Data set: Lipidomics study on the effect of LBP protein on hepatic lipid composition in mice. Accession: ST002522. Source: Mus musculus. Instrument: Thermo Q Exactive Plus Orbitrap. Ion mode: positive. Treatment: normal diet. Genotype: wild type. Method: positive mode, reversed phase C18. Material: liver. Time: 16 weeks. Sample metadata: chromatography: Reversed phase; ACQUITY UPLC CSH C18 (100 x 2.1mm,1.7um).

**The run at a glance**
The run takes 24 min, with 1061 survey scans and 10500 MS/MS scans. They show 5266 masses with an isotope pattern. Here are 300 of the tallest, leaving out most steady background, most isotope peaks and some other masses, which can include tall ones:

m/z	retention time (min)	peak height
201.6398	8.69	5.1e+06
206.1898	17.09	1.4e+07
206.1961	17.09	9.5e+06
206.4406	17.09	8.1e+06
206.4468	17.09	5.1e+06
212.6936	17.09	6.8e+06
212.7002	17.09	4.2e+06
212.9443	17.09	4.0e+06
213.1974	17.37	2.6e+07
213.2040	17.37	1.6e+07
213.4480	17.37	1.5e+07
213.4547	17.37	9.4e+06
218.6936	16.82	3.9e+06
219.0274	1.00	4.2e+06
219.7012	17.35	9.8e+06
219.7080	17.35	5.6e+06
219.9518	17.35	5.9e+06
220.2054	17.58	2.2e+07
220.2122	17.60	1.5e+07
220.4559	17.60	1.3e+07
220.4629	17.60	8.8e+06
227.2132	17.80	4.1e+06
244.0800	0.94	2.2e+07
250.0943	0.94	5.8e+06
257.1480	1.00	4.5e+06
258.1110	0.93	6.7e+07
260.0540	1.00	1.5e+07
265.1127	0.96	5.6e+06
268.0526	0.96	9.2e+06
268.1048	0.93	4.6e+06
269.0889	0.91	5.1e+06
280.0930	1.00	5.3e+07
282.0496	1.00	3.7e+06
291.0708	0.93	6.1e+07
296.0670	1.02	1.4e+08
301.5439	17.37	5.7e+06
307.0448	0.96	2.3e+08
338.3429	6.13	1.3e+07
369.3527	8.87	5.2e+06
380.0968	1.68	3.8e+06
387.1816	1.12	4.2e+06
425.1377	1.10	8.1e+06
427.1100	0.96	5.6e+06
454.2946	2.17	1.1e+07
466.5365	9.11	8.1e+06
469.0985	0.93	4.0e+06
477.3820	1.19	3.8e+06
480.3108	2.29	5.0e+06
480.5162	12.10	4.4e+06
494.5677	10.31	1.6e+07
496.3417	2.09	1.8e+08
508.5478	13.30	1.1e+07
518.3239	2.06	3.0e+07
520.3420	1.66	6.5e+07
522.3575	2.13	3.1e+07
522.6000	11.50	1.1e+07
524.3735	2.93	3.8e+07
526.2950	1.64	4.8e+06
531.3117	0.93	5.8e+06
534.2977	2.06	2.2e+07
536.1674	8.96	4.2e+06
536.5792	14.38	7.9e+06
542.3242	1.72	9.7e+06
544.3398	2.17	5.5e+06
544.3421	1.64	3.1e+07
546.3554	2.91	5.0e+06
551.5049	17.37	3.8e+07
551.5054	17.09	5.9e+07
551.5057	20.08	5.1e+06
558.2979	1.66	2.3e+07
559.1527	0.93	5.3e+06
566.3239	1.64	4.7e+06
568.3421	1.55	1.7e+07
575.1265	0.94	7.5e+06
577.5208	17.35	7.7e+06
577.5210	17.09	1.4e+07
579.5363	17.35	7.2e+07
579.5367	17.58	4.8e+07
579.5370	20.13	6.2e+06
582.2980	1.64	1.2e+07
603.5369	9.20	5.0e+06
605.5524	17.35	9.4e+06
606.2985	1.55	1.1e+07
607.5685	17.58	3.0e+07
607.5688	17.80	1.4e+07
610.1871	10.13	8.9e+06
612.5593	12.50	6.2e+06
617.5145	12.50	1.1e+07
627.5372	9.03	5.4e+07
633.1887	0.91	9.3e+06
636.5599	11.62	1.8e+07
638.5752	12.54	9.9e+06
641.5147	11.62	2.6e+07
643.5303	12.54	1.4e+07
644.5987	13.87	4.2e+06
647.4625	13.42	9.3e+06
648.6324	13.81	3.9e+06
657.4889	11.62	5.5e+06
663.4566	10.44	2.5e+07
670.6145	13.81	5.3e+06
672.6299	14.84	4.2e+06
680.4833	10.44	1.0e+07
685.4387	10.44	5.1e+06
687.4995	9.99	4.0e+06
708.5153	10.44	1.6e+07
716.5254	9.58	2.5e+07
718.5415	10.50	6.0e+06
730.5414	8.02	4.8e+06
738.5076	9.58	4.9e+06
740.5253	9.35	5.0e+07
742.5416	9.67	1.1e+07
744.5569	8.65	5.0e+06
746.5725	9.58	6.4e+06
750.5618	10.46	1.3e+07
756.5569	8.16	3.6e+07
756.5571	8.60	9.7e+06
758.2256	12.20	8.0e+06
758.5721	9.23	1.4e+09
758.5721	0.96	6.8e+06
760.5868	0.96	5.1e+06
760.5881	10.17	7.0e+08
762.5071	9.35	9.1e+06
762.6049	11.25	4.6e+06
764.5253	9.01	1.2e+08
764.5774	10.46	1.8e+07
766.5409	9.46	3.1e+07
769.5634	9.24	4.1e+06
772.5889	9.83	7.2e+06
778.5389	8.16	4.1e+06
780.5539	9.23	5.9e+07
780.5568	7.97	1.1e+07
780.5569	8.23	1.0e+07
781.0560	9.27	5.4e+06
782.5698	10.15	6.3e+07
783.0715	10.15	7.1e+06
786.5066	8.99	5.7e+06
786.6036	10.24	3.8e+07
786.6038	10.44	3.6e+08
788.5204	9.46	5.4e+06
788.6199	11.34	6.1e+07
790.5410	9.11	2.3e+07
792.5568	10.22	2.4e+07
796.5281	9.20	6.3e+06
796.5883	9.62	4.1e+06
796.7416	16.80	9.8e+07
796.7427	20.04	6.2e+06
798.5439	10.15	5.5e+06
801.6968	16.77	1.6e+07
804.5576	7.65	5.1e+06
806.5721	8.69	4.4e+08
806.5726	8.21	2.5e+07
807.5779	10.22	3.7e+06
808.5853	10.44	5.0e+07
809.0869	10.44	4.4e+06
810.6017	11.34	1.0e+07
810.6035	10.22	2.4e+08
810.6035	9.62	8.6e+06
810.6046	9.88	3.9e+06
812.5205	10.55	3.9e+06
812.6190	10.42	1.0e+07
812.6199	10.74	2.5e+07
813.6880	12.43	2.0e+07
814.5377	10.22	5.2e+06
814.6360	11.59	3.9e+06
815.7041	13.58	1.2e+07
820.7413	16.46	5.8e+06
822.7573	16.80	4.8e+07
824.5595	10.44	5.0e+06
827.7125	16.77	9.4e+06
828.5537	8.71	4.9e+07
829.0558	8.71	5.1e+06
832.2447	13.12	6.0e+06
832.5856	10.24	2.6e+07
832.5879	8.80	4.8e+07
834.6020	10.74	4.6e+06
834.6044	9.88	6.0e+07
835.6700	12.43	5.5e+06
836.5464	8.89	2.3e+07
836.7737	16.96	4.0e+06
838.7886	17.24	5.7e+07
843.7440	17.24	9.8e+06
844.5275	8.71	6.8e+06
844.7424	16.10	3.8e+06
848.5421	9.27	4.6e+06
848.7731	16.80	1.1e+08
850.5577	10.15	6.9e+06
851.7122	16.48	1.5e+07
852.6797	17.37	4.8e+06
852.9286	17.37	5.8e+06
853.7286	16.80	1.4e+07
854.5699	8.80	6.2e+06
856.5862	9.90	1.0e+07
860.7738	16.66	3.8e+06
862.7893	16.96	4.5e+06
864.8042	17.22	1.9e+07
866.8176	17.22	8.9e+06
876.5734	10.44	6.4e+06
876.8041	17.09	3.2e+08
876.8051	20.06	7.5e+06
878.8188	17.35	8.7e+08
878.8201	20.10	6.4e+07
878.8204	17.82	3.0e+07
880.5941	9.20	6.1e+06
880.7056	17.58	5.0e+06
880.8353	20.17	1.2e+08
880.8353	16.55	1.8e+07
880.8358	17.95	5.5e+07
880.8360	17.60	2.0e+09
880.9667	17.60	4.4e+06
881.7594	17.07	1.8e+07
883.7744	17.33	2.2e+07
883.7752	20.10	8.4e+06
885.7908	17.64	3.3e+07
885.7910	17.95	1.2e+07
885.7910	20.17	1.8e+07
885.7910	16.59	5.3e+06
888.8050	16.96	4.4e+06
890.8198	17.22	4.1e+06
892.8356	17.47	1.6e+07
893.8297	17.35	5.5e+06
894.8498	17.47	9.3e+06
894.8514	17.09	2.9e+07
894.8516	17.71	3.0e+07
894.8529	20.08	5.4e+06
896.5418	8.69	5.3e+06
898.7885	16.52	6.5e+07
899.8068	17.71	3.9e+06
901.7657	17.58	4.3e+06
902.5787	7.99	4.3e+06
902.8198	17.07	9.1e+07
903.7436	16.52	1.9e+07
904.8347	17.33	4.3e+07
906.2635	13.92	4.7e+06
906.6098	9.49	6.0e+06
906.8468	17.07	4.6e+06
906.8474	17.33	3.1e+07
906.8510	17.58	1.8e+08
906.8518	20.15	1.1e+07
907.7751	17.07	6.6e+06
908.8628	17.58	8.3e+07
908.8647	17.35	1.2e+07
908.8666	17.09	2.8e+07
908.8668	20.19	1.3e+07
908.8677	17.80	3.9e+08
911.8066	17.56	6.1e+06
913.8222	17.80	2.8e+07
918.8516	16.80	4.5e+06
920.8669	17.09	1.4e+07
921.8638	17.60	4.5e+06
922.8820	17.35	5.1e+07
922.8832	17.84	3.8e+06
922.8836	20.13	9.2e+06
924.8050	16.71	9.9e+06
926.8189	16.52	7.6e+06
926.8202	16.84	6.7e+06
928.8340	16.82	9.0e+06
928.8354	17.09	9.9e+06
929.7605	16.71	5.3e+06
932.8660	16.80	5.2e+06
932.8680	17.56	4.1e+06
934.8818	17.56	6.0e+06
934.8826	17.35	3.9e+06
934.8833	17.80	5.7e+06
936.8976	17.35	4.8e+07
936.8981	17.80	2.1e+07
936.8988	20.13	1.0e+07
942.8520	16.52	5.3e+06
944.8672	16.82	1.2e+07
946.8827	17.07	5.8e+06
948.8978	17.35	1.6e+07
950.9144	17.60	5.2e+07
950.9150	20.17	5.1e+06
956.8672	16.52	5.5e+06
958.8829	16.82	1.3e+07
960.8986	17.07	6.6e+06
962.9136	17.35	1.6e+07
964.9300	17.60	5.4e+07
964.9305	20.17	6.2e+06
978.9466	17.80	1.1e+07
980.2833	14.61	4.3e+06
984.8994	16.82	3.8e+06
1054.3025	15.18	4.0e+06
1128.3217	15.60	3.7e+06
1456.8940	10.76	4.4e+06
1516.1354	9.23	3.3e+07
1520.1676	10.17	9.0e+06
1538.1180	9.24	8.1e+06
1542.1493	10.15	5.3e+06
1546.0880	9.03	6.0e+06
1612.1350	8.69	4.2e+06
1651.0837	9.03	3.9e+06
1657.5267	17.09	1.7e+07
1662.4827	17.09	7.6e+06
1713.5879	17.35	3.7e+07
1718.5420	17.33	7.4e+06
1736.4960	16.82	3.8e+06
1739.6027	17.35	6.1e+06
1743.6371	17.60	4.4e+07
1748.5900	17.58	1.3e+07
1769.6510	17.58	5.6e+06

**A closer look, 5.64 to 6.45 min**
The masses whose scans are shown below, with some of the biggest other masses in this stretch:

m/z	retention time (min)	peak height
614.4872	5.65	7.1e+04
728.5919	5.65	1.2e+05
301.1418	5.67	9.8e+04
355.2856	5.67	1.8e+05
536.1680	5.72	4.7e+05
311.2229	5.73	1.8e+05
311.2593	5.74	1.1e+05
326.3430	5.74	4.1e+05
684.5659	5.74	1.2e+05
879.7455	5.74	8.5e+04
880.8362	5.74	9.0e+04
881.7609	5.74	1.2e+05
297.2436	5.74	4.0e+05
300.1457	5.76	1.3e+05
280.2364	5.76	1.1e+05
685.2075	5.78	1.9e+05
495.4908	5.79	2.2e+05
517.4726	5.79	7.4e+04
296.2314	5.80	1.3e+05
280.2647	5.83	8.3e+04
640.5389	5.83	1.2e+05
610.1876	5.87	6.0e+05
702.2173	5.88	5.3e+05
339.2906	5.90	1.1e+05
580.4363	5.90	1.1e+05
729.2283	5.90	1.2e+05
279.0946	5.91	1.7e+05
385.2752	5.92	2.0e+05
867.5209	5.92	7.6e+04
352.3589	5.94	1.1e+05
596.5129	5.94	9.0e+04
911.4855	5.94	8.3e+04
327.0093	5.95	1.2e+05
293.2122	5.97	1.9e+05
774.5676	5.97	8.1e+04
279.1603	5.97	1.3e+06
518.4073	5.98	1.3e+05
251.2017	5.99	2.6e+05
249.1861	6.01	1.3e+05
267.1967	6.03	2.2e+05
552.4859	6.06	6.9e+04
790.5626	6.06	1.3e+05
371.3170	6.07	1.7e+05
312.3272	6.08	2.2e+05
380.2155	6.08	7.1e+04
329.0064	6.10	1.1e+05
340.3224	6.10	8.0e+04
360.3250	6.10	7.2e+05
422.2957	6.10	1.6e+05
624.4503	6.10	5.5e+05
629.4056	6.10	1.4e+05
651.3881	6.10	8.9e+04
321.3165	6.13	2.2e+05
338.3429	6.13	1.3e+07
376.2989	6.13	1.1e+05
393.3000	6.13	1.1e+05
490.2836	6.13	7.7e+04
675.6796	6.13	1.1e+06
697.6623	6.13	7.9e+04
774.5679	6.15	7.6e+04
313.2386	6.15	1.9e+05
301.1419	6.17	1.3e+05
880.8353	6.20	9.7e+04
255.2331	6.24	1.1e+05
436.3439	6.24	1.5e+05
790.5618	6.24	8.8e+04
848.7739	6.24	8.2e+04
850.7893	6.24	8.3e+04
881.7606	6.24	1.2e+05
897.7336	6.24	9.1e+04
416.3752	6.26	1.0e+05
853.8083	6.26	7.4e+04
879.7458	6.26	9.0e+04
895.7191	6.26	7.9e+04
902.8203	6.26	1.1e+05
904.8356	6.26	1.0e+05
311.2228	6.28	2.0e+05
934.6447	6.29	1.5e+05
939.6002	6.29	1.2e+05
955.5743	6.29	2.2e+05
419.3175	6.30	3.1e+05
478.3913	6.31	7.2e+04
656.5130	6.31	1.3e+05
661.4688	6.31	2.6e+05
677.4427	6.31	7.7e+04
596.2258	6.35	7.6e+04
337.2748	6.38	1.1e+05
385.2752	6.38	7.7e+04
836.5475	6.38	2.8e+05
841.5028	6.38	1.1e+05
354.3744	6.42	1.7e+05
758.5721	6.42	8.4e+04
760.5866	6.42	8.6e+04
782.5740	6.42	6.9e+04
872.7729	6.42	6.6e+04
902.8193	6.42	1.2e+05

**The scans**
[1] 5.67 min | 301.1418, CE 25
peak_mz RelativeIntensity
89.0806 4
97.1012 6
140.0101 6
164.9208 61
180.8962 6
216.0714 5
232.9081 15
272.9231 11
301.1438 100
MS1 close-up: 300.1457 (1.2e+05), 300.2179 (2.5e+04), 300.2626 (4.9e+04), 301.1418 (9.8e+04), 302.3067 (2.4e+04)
Composition C16H22NaO4+; not identified further. Another ion of the same compound would help confirm this. The spectrum may be mixed.

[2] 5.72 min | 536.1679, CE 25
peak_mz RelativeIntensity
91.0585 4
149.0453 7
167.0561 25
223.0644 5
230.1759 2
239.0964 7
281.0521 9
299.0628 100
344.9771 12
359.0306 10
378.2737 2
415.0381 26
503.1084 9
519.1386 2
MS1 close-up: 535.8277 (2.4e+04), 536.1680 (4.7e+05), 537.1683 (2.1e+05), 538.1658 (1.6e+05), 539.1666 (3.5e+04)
Likely siloxane background ion. (p = 0.95)

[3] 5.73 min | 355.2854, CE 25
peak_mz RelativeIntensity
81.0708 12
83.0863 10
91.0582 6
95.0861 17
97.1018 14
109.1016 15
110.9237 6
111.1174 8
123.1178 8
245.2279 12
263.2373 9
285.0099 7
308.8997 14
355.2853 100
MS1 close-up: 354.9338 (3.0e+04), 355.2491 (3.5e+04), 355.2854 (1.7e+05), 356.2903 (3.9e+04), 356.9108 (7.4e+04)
Composition C21H39O4+; not identified further. (p = 0.99).
Peak formulas, by exact mass:
81.0708 C6H9+
83.0863 C6H11+
95.0861 C7H11+
97.1018 C7H13+
109.1016 C8H13+
111.1174 C8H15+
123.1178 C9H15+
245.2279 C18H29+
355.2853 C21H39O4+ precursor

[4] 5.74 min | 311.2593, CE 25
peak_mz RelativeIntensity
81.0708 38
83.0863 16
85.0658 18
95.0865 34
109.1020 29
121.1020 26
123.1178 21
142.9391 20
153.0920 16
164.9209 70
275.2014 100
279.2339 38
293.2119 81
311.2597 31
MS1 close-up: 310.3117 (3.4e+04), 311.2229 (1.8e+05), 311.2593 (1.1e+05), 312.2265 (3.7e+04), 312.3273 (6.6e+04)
Composition C19H35O3+; not identified further. A better scan would help confirm this. (p = 0.96) The spectrum may be mixed.
Peak formulas, by exact mass:
81.0708 C6H9+
83.0863 C6H11+
85.0658 C5H9O+
95.0865 C7H11+
109.1020 C8H13+
121.1020 C9H13+
123.1178 C9H15+
153.0920 C9H13O2+
279.2339 C18H31O2+ (CH4O lost)
311.2597 C19H35O3+ precursor

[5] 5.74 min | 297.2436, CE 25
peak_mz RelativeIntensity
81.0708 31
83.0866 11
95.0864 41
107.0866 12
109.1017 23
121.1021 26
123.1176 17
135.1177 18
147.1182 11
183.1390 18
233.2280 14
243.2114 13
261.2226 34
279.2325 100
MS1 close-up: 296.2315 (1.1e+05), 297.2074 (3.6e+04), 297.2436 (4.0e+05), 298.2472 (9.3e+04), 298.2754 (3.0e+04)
Composition C18H33O3+; not identified further. (p = 1.00).
Peak formulas, by exact mass:
81.0708 C6H9+
83.0866 C6H11+
95.0864 C7H11+
107.0866 C8H11+
109.1017 C8H13+
121.1021 C9H13+
123.1176 C9H15+
135.1177 C10H15+
147.1182 C11H15+
183.1390 C11H19O2+
233.2280 C17H29+ (CH2O2 + H2O lost)
261.2226 C18H29O+ (2 H2O lost)

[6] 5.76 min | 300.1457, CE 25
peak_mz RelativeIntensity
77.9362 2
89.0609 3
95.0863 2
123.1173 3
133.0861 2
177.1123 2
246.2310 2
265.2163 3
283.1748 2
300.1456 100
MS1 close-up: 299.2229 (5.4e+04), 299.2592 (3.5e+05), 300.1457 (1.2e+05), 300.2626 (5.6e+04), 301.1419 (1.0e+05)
Ion formula probably C14H22NO6+. This spectrum alone may not be enough to confirm it. The spectrum may be mixed.

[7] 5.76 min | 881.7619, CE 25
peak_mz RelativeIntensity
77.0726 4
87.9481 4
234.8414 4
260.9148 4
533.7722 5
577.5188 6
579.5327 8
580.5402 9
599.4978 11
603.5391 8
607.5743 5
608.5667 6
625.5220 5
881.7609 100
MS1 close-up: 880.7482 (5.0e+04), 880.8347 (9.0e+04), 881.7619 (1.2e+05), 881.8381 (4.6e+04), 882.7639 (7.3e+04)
Composition C55H102NaO6+; not identified further. A better scan would help confirm this.

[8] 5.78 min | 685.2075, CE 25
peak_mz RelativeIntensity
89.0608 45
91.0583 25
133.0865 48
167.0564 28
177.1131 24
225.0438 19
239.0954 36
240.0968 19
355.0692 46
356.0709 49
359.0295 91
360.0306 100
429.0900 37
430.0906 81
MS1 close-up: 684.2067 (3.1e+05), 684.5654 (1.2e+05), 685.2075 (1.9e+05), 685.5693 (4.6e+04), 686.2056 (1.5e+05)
Small ions: 89.0608 C4H9O2+.

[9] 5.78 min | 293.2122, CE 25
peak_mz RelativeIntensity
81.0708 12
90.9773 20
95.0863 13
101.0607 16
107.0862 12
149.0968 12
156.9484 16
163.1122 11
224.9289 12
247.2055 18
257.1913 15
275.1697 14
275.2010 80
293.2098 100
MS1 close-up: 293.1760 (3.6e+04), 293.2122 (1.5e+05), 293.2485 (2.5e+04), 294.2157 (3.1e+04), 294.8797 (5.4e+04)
Precursor loses 2 H2O to 257.1913. Small ions: 107.0862 C8H11+, 101.0607 C5H9O2+, 95.0863 C7H11+, 81.0708 C6H9+.

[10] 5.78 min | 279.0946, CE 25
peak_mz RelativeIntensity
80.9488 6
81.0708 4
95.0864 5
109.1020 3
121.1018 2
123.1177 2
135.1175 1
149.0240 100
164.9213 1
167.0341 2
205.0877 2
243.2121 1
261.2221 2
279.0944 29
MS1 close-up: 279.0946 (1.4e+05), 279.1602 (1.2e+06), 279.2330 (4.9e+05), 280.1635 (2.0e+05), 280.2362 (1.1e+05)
Ion formula probably C18H16OP+. This spectrum alone may not be enough to confirm it. Some main peaks are unassigned, so the spectrum may be mixed. The spectrum may be mixed.

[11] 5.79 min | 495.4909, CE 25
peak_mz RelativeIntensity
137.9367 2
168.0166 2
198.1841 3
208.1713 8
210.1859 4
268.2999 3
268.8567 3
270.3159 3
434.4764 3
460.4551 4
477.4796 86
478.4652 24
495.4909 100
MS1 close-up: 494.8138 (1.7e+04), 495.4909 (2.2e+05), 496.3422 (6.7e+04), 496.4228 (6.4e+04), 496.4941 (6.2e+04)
Ion C31H63N2O2+, likely [M+H]+ of C31H62N2O2; structure open.

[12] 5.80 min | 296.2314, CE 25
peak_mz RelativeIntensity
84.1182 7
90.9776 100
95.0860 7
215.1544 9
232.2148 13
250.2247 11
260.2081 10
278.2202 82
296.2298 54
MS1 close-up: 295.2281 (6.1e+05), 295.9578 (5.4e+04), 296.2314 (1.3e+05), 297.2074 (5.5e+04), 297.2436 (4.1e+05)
Composition C18H31O3+; not identified further. What was isolated is the M+1 isotope of that ion.

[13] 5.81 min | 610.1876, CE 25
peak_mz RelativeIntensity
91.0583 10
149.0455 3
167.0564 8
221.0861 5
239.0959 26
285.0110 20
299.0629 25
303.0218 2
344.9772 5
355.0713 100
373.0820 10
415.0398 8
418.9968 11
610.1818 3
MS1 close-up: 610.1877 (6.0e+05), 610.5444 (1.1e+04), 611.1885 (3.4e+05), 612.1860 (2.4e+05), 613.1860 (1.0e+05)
Likely siloxane background ion. (p = 0.95)

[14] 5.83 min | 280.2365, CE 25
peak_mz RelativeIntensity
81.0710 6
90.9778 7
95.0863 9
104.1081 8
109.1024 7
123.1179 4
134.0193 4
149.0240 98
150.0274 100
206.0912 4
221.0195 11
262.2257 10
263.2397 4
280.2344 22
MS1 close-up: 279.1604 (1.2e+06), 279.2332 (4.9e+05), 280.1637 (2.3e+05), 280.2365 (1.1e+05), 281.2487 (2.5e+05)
Composition C18H31O2+; not identified further. What was isolated is the M+1 isotope of that ion. The spectrum may be mixed.

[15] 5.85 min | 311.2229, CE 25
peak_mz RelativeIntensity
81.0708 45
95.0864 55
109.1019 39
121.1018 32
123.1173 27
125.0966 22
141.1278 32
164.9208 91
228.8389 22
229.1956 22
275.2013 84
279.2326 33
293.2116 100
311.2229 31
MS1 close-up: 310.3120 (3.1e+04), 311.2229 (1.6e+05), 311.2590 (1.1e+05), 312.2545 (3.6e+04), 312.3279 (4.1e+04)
Composition C18H31O4+; not identified further. A better scan would help confirm this. The spectrum may be mixed.

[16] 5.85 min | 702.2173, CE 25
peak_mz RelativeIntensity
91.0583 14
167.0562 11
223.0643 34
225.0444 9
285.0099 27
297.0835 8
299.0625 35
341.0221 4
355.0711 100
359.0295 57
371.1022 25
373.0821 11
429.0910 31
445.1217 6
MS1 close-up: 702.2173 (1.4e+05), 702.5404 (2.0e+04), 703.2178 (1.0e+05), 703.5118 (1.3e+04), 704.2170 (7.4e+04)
Likely siloxane background ion. (p = 0.95)

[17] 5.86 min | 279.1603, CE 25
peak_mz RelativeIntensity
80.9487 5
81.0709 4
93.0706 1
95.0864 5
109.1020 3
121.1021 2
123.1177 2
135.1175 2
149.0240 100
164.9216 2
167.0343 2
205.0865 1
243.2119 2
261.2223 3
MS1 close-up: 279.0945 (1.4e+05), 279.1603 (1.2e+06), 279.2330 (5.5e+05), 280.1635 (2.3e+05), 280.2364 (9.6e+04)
Ion C16H23O4+, likely [M+H]+ of C16H22O4; structure open. (p = 0.97). Class: Benzene and substituted derivatives.
Peak formulas, by exact mass:
81.0709 C6H9+
95.0864 C7H11+
149.0240 C8H5O3+

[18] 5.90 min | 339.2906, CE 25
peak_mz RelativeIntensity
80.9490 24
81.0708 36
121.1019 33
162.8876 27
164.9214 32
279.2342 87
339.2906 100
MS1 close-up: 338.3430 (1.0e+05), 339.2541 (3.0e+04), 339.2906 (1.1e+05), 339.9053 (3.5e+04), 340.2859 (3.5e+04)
Ion formula probably C21H39O3+. (p = 0.81) The spectrum may be mixed.
Peak formulas, by exact mass:
81.0708 C6H9+
121.1019 C9H13+
279.2342 C18H31O2+ (C3H8O lost)
339.2906 C21H39O3+ precursor
Chance of each structure for C21H38O3 [M+H]+:
CCCCCC1CCC(C(=O)O)(C2CCC(OCCC)CC2)CC1 0.10
CCCCCC1CCC(C2(C(=O)O)CCC(OCCC)CC2)CC1 0.06
COCC(CC(C)(C)OCCC1=CCC2CC1C2(C)C)OC(C)C 0.04
not listed 0.80

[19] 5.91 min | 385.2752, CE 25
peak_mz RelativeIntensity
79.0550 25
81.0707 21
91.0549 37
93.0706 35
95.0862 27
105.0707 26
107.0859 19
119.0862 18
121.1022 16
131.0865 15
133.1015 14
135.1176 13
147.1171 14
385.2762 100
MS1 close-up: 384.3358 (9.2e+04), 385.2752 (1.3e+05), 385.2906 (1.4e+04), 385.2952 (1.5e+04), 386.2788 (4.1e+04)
Composition C25H37O3+; not identified further. (p = 1.00).
Peak formulas, by exact mass:
79.0550 C6H7+
81.0707 C6H9+
91.0549 C7H7+
93.0706 C7H9+
95.0862 C7H11+
105.0707 C8H9+
107.0859 C8H11+
119.0862 C9H11+
121.1022 C9H13+
131.0865 C10H11+
133.1015 C10H13+
135.1176 C10H15+
147.1171 C11H15+
385.2762 C25H37O3+ precursor

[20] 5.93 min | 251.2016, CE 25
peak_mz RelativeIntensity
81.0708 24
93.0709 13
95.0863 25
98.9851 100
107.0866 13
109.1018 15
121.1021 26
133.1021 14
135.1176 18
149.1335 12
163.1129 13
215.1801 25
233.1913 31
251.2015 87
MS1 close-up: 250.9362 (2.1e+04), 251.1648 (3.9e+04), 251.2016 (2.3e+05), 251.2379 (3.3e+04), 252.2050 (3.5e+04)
Composition C16H27O2+; not identified further. (p = 1.00).
Peak formulas, by exact mass:
81.0708 C6H9+
93.0709 C7H9+
95.0863 C7H11+
107.0866 C8H11+
109.1018 C8H13+
121.1021 C9H13+
133.1021 C10H13+
135.1176 C10H15+
149.1335 C11H17+
163.1129 C11H15O+ (C5H12O lost)
233.1913 C16H25O+ (H2O lost)
251.2015 C16H27O2+ precursor

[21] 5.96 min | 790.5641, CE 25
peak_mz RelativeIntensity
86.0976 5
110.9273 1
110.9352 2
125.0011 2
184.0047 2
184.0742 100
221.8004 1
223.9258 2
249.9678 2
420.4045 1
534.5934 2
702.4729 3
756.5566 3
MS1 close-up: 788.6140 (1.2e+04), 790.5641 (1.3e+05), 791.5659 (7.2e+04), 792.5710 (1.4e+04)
Ion C42H81NO10P+, likely [M+H]+ of C42H80NO10P; structure open. (p = 0.92). Class: Glycerophospholipids.
Peak formulas, by exact mass:
86.0976 C5H12N+
184.0742 C5H15NO4P+

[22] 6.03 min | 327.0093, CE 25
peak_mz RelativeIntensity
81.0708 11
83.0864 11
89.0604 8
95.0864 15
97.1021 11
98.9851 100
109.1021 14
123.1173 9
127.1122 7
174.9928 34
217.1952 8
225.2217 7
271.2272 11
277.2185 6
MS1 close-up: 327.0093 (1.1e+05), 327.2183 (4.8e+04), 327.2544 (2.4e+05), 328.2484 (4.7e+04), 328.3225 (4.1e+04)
Composition C9H19Cl3O4P+; not identified further. The spectrum may be mixed.

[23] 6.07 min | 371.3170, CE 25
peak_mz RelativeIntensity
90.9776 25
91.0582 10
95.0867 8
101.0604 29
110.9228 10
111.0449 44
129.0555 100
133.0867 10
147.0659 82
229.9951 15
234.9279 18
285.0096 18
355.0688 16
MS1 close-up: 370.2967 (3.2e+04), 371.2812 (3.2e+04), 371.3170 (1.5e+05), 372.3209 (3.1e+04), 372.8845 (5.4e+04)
Likely Di(2-ethylhexyl) adipate, CCCCC(CC)COC(=O)CCCCC(=O)OCC(CC)CCCC (C22H42O4, [M+H]+). (p = 0.73). Class: Fatty Acyls.
Peak formulas, by exact mass:
95.0867 C7H11+
101.0604 C5H9O2+
111.0449 C6H7O2+
129.0555 C6H9O3+
147.0659 C6H11O4+
Chance of each structure for C22H42O4 [M+H]+:
Di(2-ethylhexyl) adipate, CCCCC(CC)COC(=O)CCCCC(=O)OCC(CC)CCCC 0.73
Dioctyl adipate, CCCCCCCCOC(=O)CCCCC(=O)OCCCCCCCC 0.07
not listed 0.20

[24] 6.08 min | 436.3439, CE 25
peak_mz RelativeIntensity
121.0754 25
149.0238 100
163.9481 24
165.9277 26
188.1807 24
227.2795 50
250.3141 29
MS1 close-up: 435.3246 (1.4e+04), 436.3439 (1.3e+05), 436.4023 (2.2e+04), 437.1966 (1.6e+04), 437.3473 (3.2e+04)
Ion formula probably C26H46NO4+. Some main peaks are unassigned, so the spectrum may be mixed.

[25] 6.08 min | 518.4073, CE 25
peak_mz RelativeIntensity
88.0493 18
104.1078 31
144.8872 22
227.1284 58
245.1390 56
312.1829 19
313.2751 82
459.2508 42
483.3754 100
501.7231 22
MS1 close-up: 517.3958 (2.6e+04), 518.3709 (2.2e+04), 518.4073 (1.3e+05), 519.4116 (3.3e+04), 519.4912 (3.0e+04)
Ion formula probably C28H56NO7+. This spectrum alone may not be enough to confirm it.

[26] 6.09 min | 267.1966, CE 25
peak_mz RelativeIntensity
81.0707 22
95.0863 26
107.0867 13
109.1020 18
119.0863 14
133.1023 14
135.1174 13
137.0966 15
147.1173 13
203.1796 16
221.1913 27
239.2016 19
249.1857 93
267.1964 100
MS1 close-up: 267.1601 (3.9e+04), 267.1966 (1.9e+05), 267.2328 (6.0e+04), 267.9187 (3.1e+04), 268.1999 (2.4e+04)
Composition C16H27O3+; not identified further. (p = 1.00).
Peak formulas, by exact mass:
81.0707 C6H9+
95.0863 C7H11+
107.0867 C8H11+
109.1020 C8H13+
119.0863 C9H11+
133.1023 C10H13+
135.1174 C10H15+
137.0966 C9H13O+
147.1173 C11H15+
221.1913 C15H25O+ (CH2O2 lost)
239.2016 C15H27O2+ (CO lost)
267.1964 C16H27O3+ precursor

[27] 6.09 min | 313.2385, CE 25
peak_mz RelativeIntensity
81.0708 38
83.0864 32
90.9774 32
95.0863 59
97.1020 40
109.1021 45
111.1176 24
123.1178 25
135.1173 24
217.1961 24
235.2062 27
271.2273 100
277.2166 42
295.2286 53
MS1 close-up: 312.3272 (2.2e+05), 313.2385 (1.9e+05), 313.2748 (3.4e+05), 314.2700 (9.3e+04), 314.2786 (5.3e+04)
Composition C18H33O4+; not identified further. (p = 0.98) The spectrum may be mixed.
Peak formulas, by exact mass:
81.0708 C6H9+
83.0864 C6H11+
95.0863 C7H11+
97.1020 C7H13+
109.1021 C8H13+
111.1176 C8H15+
123.1178 C9H15+
135.1173 C10H15+
217.1961 C16H25+
295.2286 C18H31O3+ (H2O lost)

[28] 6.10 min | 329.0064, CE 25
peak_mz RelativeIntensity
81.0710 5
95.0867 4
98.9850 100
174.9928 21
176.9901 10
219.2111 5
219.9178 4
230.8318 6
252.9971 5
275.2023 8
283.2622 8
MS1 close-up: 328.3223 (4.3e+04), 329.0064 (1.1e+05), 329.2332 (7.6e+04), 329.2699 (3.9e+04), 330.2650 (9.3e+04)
Composition C9H19Cl3O4P+; not identified further. (p = 0.92) Class: Organic phosphoric acids and derivatives. What was isolated is the M+2 isotope of that ion. The spectrum may be mixed.

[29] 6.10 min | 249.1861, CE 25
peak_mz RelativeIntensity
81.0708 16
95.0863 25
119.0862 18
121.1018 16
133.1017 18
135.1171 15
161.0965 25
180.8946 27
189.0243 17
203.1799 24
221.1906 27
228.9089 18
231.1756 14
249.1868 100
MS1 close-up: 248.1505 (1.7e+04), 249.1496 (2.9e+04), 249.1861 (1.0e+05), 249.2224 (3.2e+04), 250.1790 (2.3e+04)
Composition C16H25O2+; not identified further. (p = 1.00).
Peak formulas, by exact mass:
81.0708 C6H9+
95.0863 C7H11+
119.0862 C9H11+
121.1018 C9H13+
133.1017 C10H13+
135.1171 C10H15+
161.0965 C11H13O+ (C5H12O lost)
231.1756 C16H23O+ (H2O lost)
249.1868 C16H25O2+ precursor

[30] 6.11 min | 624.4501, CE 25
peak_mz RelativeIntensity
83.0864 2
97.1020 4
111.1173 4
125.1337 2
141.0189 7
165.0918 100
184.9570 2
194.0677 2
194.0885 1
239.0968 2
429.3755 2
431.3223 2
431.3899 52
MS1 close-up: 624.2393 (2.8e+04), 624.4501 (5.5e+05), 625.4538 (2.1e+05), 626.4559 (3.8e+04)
Ion C35H62NO8+, likely [M+NH4]+ of C35H58O8; structure open. (p = 0.99). Class: Prenol lipids.
Peak formulas, by exact mass:
111.1173 C8H15+
141.0189 C6H5O4+
165.0918 C10H13O2+
Chance of each structure for C35H58O8 [M+NH4]+:
Cc1c(C)c2c(c(C)c1OC1OC(C(=O)O)C(O)C(O)C1O)CCC(C)(CCCC(C)CCCC(C)CCCC(C)C)O2 (in silico) 0.21
not listed 0.79

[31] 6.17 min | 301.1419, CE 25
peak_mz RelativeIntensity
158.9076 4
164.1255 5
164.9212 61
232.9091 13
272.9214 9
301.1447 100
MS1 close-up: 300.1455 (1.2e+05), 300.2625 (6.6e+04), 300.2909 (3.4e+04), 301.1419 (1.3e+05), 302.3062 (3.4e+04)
Composition C16H22NaO4+; not identified further. Possibly formed in the source.

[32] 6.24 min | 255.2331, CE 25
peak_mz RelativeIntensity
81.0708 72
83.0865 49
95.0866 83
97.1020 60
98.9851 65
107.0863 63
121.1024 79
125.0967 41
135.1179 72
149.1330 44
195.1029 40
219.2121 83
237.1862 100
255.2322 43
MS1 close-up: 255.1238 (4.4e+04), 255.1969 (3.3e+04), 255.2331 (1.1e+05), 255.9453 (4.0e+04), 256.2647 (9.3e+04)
Composition C16H31O2+; not identified further. (p = 1.00).
Peak formulas, by exact mass:
81.0708 C6H9+
83.0865 C6H11+
95.0866 C7H11+
97.1020 C7H13+
107.0863 C8H11+
121.1024 C9H13+
125.0967 C8H13O+
135.1179 C10H15+
219.2121 C16H27+ (2 H2O lost)
255.2322 C16H31O2+ precursor

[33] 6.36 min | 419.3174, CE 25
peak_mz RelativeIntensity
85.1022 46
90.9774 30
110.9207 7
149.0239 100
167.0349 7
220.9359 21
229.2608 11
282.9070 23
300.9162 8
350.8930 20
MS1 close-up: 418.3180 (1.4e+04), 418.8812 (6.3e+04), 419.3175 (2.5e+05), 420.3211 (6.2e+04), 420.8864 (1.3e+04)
Ion formula probably C26H43O4+. Another ion of the same compound would help confirm this. (p = 0.83).
Peak formulas, by exact mass:
85.1022 C6H13+
149.0239 C8H5O3+
167.0349 C8H7O4+

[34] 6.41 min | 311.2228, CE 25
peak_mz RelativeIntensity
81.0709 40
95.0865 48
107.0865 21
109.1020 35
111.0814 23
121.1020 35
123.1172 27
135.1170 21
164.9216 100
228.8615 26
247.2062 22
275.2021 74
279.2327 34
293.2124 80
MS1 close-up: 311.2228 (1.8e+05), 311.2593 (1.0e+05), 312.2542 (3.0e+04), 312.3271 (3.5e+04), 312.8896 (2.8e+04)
Composition C18H31O4+; not identified further. (p = 0.97) The spectrum may be mixed.
Peak formulas, by exact mass:
81.0709 C6H9+
95.0865 C7H11+
107.0865 C8H11+
109.1020 C8H13+
111.0814 C7H11O+
121.1020 C9H13+
123.1172 C9H15+
135.1170 C10H15+
275.2021 C18H27O2+ (2 H2O lost)
293.2124 C18H29O3+ (H2O lost)

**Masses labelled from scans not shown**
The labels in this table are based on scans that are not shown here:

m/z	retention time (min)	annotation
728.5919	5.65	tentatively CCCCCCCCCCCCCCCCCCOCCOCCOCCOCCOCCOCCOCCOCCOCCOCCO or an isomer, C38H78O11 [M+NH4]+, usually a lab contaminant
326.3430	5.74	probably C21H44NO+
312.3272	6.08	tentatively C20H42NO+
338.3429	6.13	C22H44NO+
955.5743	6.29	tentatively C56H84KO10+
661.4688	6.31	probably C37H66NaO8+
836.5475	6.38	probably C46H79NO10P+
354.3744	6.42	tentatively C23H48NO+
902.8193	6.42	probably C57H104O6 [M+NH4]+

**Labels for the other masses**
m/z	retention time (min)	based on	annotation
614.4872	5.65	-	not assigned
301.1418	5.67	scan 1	probably C16H22NaO4+ (the spectrum may be mixed)
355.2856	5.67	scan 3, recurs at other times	C21H39O4+ (perhaps background, or a peak's tail)
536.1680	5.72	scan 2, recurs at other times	probably a siloxane background ion (perhaps background, or a peak's tail)
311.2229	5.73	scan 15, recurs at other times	probably C18H31O4+ (the spectrum may be mixed) (perhaps background, or a peak's tail)
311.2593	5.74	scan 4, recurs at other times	probably C19H35O3+ (the spectrum may be mixed) (perhaps background, or a peak's tail)
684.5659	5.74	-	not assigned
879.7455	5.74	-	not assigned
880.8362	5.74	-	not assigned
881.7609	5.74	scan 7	probably C55H102NaO6+
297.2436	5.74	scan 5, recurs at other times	C18H33O3+ (perhaps background, or a peak's tail)
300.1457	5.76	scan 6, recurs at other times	tentatively C14H22NO6+ (the spectrum may be mixed) (perhaps background, or a peak's tail)
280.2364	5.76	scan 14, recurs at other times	perhaps an isotope peak of C18H31O2+ (perhaps background, or a peak's tail)
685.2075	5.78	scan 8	not assigned
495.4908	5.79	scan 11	probably C31H62N2O2 [M+H]+
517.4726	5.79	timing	probably [M+Na]+ of the molecule that gives 495.4908 (C31H62N2O2)
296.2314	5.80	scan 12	perhaps an isotope peak of C18H31O3+
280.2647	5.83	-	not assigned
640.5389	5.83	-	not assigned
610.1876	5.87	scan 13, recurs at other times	probably a siloxane background ion (perhaps background, or a peak's tail)
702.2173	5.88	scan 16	probably a siloxane background ion
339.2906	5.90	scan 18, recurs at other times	tentatively C21H39O3+ (the spectrum may be mixed) (perhaps background, or a peak's tail)
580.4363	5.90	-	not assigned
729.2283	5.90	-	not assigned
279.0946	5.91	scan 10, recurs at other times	tentatively C18H16OP+ (the spectrum may be mixed) (perhaps background, or a peak's tail)
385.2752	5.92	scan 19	C25H37O3+
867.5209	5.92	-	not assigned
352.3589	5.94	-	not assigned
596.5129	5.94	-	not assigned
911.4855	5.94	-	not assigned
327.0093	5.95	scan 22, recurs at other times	probably C9H19Cl3O4P+ (the spectrum may be mixed) (perhaps background, or a peak's tail)
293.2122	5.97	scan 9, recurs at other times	not assigned (perhaps background, or a peak's tail)
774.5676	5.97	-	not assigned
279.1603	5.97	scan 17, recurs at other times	probably C16H22O4 [M+H]+ (perhaps background, or a peak's tail)
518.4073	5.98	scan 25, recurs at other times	tentatively C28H56NO7+ (perhaps background, or a peak's tail)
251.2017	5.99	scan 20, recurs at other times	C16H27O2+ (perhaps background, or a peak's tail)
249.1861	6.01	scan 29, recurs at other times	C16H25O2+ (perhaps background, or a peak's tail)
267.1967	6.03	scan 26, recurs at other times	C16H27O3+ (perhaps background, or a peak's tail)
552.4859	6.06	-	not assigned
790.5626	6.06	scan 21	probably C42H80NO10P [M+H]+
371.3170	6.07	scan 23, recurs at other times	likely Di(2-ethylhexyl) adipate, C22H42O4 [M+H]+, usually a lab contaminant (perhaps background, or a peak's tail)
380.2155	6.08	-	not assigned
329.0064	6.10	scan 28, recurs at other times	perhaps an isotope peak of C9H19Cl3O4P+ (perhaps background, or a peak's tail)
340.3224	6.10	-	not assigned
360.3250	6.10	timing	probably [M+Na]+ of the molecule that gives 338.3429 (C22H43NO)
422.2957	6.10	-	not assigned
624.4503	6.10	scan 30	probably C35H58O8 [M+NH4]+
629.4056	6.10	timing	probably [M+Na]+ of the molecule that gives 624.4503 (C35H58O8)
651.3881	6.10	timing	probably [M+2Na-H]+ of the molecule that gives 624.4503 (C35H58O8)
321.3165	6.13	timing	probably [M+H-NH3]+ of the molecule that gives 338.3429 (C22H43NO)
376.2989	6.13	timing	probably [M+K]+ of the molecule that gives 338.3429 (C22H43NO)
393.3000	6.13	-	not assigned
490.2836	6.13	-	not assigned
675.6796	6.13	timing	probably [2M+H]+ of the molecule that gives 338.3429 (C22H43NO)
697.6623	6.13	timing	probably [2M+Na]+ of the molecule that gives 338.3429 (C22H43NO)
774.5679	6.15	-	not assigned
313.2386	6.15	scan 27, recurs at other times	C18H33O4+ (the spectrum may be mixed) (perhaps background, or a peak's tail)
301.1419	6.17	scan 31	probably C16H22NaO4+
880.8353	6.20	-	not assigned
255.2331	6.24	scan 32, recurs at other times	C16H31O2+ (perhaps background, or a peak's tail)
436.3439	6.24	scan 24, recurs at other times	tentatively C26H46NO4+ (the spectrum may be mixed) (perhaps background, or a peak's tail)
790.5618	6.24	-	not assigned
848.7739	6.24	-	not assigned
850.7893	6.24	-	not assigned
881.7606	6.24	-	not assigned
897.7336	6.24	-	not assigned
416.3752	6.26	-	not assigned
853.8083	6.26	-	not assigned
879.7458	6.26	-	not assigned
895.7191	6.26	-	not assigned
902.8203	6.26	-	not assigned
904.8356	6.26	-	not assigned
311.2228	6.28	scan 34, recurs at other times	C18H31O4+ (the spectrum may be mixed) (perhaps background, or a peak's tail)
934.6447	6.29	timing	probably [M+NH4]+ of the molecule that gives 955.5743 (tentatively C56H84O10)
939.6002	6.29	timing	probably [M+Na]+ of the molecule that gives 955.5743 (tentatively C56H84O10)
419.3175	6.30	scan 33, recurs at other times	tentatively C26H43O4+ (perhaps background, or a peak's tail)
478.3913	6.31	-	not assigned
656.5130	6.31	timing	probably [M+NH4]+ of the molecule that gives 661.4688 (C37H66O8)
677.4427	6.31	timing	probably [M+K]+ of the molecule that gives 661.4688 (C37H66O8)
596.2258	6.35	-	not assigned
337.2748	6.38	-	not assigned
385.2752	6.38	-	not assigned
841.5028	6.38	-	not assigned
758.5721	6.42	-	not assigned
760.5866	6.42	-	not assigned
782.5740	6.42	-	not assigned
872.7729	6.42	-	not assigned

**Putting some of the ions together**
- At 5.79 min, 2 masses probably come from one molecule, C31H62N2O2: 495.4908 [M+H]+ and 517.4726 [M+Na]+.
- At 6.10 min, 3 masses probably come from one molecule, C35H58O8: 624.4503 [M+NH4]+, 629.4056 [M+Na]+ and 651.3881 [M+2Na-H]+.
- At 6.13 min, 6 masses probably come from one molecule, C22H43NO: 338.3429 [M+H]+, 360.3250 [M+Na]+, 376.2989 [M+K]+, 675.6796 [2M+H]+, 697.6623 [2M+Na]+ and 321.3165 [M+H-NH3]+.
- At 6.29 min, 3 masses probably come from one molecule, C56H84O10: 955.5743 [M+K]+, 939.6002 [M+Na]+ and 934.6447 [M+NH4]+.
- At 6.31 min, 3 masses probably come from one molecule, C37H66O8: 661.4688 [M+Na]+, 656.5130 [M+NH4]+ and 677.4427 [M+K]+.